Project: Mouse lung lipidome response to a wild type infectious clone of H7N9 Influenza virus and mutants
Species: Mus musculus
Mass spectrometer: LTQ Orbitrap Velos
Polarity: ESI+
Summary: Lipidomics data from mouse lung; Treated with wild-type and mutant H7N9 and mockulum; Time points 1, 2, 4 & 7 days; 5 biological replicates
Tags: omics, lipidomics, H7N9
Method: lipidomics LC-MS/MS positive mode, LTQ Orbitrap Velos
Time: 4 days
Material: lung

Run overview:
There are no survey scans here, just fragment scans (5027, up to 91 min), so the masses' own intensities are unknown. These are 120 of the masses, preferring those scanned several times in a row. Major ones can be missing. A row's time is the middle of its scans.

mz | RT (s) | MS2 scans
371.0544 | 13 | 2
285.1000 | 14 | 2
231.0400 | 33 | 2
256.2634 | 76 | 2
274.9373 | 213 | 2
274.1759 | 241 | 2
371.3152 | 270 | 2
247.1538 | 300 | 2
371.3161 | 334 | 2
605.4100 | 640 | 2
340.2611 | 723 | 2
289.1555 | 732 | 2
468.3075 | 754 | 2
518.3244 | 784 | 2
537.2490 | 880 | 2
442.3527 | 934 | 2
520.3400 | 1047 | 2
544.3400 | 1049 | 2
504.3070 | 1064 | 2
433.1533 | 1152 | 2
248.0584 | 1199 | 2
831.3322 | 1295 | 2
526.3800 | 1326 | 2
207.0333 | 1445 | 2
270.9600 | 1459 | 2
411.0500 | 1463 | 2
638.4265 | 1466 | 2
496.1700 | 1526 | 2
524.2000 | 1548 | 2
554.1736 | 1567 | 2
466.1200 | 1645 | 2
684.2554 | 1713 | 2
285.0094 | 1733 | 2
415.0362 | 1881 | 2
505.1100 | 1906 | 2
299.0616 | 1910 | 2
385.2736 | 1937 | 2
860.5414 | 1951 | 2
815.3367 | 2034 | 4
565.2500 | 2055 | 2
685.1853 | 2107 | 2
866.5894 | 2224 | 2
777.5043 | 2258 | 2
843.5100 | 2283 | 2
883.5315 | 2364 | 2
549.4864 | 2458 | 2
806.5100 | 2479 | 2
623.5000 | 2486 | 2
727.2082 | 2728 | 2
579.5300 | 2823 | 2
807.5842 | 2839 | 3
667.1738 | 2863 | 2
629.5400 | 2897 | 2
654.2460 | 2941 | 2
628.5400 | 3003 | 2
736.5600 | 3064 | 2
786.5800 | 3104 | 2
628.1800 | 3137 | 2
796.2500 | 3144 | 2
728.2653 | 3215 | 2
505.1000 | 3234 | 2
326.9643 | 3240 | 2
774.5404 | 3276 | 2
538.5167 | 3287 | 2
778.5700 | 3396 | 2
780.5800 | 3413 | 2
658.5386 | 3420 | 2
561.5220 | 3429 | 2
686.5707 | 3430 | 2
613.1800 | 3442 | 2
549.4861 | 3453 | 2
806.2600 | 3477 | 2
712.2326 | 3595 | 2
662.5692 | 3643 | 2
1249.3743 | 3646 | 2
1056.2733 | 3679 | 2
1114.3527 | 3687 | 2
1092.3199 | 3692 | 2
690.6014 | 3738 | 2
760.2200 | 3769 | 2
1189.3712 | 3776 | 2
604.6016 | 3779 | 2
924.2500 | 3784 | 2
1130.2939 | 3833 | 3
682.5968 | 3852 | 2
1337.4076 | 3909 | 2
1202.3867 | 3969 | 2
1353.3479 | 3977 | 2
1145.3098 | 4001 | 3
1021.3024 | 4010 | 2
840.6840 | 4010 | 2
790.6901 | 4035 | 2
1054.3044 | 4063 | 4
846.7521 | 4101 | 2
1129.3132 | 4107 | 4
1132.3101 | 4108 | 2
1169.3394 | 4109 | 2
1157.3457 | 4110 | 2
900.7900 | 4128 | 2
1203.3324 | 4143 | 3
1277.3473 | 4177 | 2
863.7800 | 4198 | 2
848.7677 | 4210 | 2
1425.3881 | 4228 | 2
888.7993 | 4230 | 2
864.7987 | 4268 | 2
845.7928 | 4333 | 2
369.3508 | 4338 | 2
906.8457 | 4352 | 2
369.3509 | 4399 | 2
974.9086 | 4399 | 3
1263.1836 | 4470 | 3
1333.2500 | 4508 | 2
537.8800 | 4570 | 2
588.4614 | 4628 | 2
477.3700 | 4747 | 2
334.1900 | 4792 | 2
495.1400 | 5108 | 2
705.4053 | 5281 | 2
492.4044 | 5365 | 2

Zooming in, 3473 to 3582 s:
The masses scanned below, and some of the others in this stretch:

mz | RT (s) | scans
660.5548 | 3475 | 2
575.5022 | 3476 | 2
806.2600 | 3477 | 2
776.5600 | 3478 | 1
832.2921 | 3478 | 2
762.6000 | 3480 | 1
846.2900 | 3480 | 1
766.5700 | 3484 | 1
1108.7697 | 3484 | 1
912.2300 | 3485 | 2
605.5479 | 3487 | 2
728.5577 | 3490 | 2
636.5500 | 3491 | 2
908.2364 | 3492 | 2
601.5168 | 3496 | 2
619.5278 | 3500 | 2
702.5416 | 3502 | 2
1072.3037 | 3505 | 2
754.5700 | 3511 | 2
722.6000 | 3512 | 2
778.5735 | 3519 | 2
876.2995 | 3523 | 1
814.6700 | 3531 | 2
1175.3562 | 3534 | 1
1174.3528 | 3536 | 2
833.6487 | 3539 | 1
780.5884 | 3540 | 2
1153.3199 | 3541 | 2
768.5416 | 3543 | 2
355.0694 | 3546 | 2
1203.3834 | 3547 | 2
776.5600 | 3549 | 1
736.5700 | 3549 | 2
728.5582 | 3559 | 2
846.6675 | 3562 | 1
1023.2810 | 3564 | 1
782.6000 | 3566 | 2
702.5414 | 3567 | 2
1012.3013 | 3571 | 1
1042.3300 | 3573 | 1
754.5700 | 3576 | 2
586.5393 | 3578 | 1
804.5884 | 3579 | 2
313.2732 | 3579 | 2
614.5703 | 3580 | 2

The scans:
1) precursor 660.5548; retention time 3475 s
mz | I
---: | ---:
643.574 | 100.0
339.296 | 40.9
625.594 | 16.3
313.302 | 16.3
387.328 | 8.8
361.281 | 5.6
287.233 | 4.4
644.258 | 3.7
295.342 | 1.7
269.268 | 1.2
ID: Best ion formula, uncertain: C41H74NO5+. Some main peaks are unassigned, so the spectrum may be mixed.

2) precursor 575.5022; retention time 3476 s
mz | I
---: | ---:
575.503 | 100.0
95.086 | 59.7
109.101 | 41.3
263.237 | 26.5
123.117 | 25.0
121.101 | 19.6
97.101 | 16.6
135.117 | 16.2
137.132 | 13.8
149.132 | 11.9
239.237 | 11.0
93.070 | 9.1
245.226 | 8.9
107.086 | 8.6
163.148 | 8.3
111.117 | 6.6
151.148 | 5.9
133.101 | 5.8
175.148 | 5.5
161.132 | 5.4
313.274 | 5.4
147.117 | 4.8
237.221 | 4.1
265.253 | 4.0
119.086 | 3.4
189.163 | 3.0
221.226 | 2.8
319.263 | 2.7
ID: Composition C37H67O4+; not identified further. Confidence 0.99. Likely class: Glycerolipids.
Peaks: 575.503 C37H67O4+ precursor; 319.263 C21H35O2+; 313.274 C19H37O3+; 265.253 C18H33O+; 263.237 C18H31O+; 245.226 C18H29+; 239.237 C16H31O+; 237.221 C16H29O+; 221.226 C16H29+; 189.163 C14H21+; 175.148 C13H19+; 163.148 C12H19+; 161.132 C12H17+; 151.148 C11H19+; 149.132 C11H17+; 147.117 C11H15+; 137.132 C10H17+; 135.117 C10H15+; 133.101 C10H13+; 123.117 C9H15+; 121.101 C9H13+; 119.086 C9H11+; 111.117 C8H15+; 109.101 C8H13+; 107.086 C8H11+; 97.101 C7H13+; 95.086 C7H11+; 93.070 C7H9+

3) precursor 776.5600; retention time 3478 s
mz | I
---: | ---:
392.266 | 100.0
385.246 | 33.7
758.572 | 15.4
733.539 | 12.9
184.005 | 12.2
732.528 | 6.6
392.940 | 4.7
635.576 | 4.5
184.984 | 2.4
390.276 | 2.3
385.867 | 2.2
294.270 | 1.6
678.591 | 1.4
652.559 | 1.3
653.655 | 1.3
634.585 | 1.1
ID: Best ion formula, uncertain: C45H79NO7P+. This scan alone may not settle the call.

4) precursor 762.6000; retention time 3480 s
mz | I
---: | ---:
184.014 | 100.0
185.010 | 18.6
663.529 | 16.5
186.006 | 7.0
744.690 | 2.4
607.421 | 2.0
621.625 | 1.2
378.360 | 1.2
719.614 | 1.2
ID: Best ion formula, uncertain: C42H85NO8P+. Confidence 0.81. Likely class: Glycerophospholipids. This scan alone may not settle the call.
Peaks: 663.529 C37H76O7P+ loss of C5H9NO

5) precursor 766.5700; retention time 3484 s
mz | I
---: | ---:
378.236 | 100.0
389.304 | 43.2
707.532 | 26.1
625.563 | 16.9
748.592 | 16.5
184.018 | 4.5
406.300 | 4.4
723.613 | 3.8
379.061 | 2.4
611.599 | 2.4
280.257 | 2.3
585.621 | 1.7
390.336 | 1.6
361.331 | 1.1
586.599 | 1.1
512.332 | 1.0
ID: Best ion formula, uncertain: C44H81NO7P+. This scan alone may not settle the call.

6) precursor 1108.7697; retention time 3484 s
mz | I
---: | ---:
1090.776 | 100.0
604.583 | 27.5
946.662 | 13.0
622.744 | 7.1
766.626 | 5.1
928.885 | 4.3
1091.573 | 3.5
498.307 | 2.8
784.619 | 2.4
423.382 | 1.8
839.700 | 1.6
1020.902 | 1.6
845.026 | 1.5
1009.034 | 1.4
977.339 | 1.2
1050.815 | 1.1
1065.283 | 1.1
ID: Best ion formula, uncertain: C58H110NO18+. This scan alone may not settle the call. Some main peaks are unassigned, so the spectrum may be mixed.

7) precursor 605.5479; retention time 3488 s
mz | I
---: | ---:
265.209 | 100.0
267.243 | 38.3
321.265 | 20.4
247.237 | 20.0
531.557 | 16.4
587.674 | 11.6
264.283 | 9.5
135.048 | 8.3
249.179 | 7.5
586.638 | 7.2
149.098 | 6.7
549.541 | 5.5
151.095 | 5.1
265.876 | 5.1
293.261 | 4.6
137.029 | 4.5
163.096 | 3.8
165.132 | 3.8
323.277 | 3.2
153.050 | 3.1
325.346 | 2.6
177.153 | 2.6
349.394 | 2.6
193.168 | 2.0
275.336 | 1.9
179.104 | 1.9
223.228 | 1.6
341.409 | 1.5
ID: Composition C39H73O4+; not identified further. This scan alone may not settle the call.

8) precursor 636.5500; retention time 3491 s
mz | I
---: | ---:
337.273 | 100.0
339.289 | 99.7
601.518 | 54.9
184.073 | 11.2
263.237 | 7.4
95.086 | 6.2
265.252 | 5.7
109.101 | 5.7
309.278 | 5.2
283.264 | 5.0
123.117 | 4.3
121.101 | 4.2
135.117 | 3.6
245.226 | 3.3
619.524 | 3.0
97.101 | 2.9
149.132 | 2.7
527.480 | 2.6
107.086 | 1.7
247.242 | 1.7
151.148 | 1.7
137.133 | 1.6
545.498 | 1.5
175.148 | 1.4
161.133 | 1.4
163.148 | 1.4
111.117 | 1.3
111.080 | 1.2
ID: Fragments with one fitting formula: 109.101 C8H13+, 95.086 C7H11+.

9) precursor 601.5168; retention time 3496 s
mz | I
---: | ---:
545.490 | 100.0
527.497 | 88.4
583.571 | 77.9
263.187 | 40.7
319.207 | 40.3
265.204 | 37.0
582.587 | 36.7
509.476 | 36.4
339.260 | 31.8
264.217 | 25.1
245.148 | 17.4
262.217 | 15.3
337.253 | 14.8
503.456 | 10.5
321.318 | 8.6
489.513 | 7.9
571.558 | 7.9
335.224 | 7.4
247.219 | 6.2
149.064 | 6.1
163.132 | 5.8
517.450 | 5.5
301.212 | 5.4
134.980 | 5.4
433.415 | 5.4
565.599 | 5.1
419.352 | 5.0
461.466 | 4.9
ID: Best ion formula, uncertain: C39H69O4+. This scan alone may not settle the call. Some main peaks are unassigned, so the spectrum may be mixed.

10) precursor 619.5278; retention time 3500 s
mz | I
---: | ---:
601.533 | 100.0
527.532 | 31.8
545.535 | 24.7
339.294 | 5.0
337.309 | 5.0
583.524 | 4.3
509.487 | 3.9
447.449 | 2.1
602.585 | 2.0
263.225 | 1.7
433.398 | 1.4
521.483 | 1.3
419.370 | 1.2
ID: Likely inorganic or metal-containing ion. Confidence 0.80.

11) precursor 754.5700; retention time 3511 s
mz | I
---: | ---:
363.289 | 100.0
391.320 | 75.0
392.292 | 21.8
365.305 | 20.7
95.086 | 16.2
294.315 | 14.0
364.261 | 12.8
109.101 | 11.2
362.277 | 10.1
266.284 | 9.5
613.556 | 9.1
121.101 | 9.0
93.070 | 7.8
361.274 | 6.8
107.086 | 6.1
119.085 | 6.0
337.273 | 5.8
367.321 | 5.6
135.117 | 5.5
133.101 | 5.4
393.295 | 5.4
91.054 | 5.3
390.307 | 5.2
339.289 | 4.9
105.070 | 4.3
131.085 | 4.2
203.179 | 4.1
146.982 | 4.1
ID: Lipid PE O-38:4 (C43H80NO7P, [M+H]+); chains and positions are not fixed. Confidence 0.97.
Peaks: 613.556 C41H73O3+ loss of C2H8NO4P; 392.292 C20H43NO4P+; 391.320 C25H43O3+; 367.321 C23H43O3+; 365.305 C23H41O3+; 364.261 C18H39NO4P+; 363.289 C23H39O3+; 361.274 C23H37O3+; 339.289 C21H39O3+; 337.273 C21H37O3+; 294.315 C20H40N+; 266.284 C18H36N+; 203.179 C15H23+; 135.117 C10H15+; 133.101 C10H13+; 131.085 C10H11+; 121.101 C9H13+; 119.085 C9H11+; 109.101 C8H13+; 107.086 C8H11+; 105.070 C8H9+; 95.086 C7H11+; 93.070 C7H9+; 91.054 C7H7+

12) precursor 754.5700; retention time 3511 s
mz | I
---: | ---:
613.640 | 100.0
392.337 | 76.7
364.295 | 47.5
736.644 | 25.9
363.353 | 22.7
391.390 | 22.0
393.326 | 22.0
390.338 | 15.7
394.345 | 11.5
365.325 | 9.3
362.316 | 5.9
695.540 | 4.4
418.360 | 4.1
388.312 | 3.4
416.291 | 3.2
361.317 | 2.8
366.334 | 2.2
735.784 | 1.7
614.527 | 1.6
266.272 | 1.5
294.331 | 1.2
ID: Best ion formula, uncertain: C43H81NO7P+. This scan alone may not settle the call.

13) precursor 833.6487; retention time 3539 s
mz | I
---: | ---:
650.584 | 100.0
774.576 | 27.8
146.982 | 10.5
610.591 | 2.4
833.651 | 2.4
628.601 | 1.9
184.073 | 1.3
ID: C47H91N2NaO6P+; most likely C47H91N2O6P as [M+Na]+. No structure assigned. Confidence 0.98. Likely class: Sphingolipids.
Peaks: 833.651 C47H91N2NaO6P+ precursor; 774.576 C44H82NNaO6P+ loss of C3H9N; 146.982 C2H5NaO4P+

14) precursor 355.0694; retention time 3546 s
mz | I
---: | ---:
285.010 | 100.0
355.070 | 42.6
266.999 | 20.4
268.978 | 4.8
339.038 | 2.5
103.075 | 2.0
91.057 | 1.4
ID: Likely siloxane background ion. Confidence 0.95.

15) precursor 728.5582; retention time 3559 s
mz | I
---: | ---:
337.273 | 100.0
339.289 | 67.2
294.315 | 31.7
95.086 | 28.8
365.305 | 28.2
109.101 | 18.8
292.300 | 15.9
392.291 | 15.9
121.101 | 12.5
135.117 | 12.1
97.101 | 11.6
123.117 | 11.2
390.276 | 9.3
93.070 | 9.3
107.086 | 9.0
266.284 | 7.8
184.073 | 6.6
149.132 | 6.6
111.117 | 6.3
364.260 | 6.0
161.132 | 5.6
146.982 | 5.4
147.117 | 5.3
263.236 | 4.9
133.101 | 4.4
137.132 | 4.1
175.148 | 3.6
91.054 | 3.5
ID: C41H79NO7P+; most likely C41H78NO7P as [M+H]+. No structure assigned. Confidence 0.98.
Peaks: 392.291 C20H43NO4P+; 390.276 C20H41NO4P+; 365.305 C23H41O3+; 364.260 C18H39NO4P+; 339.289 C21H39O3+; 337.273 C21H37O3+; 294.315 C20H40N+; 292.300 C20H38N+; 266.284 C18H36N+; 263.236 C18H31O+; 184.073 C5H15NO4P+; 161.132 C12H17+; 149.132 C11H17+; 147.117 C11H15+; 137.132 C10H17+; 135.117 C10H15+; 133.101 C10H13+; 123.117 C9H15+; 121.101 C9H13+; 111.117 C8H15+; 109.101 C8H13+; 107.086 C8H11+; 97.101 C7H13+; 95.086 C7H11+; 93.070 C7H9+

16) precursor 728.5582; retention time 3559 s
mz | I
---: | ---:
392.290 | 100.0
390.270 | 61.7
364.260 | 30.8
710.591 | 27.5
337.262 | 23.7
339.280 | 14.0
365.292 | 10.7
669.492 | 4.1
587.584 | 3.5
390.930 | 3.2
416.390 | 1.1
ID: Best ion formula, uncertain: C41H79NO7P+. Confidence 0.58.
Peaks: 365.292 C22H39NO3+•; 364.260 C18H39NO4P+; 337.262 C20H35NO3+•

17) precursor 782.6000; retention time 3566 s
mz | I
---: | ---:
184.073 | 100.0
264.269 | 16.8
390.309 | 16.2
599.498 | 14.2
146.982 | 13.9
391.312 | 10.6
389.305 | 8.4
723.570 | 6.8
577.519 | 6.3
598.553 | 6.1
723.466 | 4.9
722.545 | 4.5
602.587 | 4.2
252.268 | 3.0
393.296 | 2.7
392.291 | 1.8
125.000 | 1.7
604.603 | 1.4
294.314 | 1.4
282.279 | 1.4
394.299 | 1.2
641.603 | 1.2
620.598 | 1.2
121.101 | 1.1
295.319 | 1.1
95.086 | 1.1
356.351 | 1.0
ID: Best ion formula, uncertain: C45H85NO7P+. This scan alone may not settle the call. Confidence 0.58.
Peaks: 723.570 C43H80O6P+ loss of C2H5NO; 722.545 C42H77NO6P+ loss of C3H8O; 602.587 C40H76NO2+ loss of C5H9O5P; 577.519 C37H69O4+; 389.305 C25H41O3+; 264.269 C18H34N+; 184.073 C5H15NO4P+

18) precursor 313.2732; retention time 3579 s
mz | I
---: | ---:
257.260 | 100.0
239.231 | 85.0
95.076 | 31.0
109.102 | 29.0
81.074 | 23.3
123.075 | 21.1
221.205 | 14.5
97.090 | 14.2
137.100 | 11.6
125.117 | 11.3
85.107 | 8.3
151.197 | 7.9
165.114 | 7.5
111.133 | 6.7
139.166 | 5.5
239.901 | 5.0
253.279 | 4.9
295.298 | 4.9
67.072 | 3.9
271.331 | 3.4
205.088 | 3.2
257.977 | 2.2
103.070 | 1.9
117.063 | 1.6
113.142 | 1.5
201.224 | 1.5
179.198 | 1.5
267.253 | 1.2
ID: Composition C19H37O3+; not identified further. This scan alone may not settle the call. Some main peaks are unassigned, so the spectrum may be mixed.

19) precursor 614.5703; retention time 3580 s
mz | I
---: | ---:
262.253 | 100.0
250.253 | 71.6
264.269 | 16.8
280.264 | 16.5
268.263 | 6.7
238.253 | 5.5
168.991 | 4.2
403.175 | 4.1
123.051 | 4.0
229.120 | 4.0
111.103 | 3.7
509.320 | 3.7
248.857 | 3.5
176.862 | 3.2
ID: Tentatively the lipid Cer 37:0;O4 (C37H75NO5, [M+H]+). This scan alone may not settle the call. Confidence 0.70.
Peaks: 280.264 C18H34NO+; 268.263 C17H34NO+; 264.269 C18H34N+; 262.253 C18H32N+; 250.253 C17H32N+; 238.253 C16H32N+

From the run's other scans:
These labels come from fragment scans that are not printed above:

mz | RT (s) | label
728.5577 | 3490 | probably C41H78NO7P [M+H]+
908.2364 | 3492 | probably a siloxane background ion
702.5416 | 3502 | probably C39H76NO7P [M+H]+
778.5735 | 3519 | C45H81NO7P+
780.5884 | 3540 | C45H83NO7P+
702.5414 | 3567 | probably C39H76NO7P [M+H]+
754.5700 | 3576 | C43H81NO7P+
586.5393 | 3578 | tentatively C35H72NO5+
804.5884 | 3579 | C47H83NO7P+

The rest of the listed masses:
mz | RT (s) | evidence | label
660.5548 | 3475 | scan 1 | tentatively C41H74NO5+ (the spectrum may be mixed)
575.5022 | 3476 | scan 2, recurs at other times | C37H67O4+ (perhaps background, or a peak's tail)
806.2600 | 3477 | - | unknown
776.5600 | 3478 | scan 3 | tentatively C45H79NO7P+
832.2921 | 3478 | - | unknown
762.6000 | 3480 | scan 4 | tentatively C42H85NO8P+
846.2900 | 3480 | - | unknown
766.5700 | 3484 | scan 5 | tentatively C44H81NO7P+
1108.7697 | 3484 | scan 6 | tentatively C58H110NO18+ (the spectrum may be mixed)
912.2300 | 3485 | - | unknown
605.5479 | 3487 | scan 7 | probably C39H73O4+
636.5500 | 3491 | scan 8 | unknown
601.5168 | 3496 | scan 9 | tentatively C39H69O4+ (the spectrum may be mixed)
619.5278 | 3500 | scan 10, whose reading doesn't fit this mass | unknown
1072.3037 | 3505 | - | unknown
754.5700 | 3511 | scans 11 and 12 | PE O-38:4, C43H80NO7P [M+H]+
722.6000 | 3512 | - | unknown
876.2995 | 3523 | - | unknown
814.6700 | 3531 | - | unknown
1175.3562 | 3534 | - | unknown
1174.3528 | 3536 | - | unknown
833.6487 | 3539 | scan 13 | probably C47H91N2O6P [M+Na]+
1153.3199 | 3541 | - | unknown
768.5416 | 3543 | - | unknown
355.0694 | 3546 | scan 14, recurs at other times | probably a siloxane background ion (perhaps background, or a peak's tail)
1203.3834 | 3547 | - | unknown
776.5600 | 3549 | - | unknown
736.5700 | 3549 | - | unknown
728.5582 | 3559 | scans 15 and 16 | probably C41H78NO7P [M+H]+
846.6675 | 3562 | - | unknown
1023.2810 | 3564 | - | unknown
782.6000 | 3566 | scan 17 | tentatively C45H85NO7P+
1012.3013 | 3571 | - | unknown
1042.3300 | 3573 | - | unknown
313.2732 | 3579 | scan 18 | probably C19H37O3+ (the spectrum may be mixed)
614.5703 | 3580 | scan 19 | tentatively Cer 37:0;O4, C37H75NO5 [M+H]+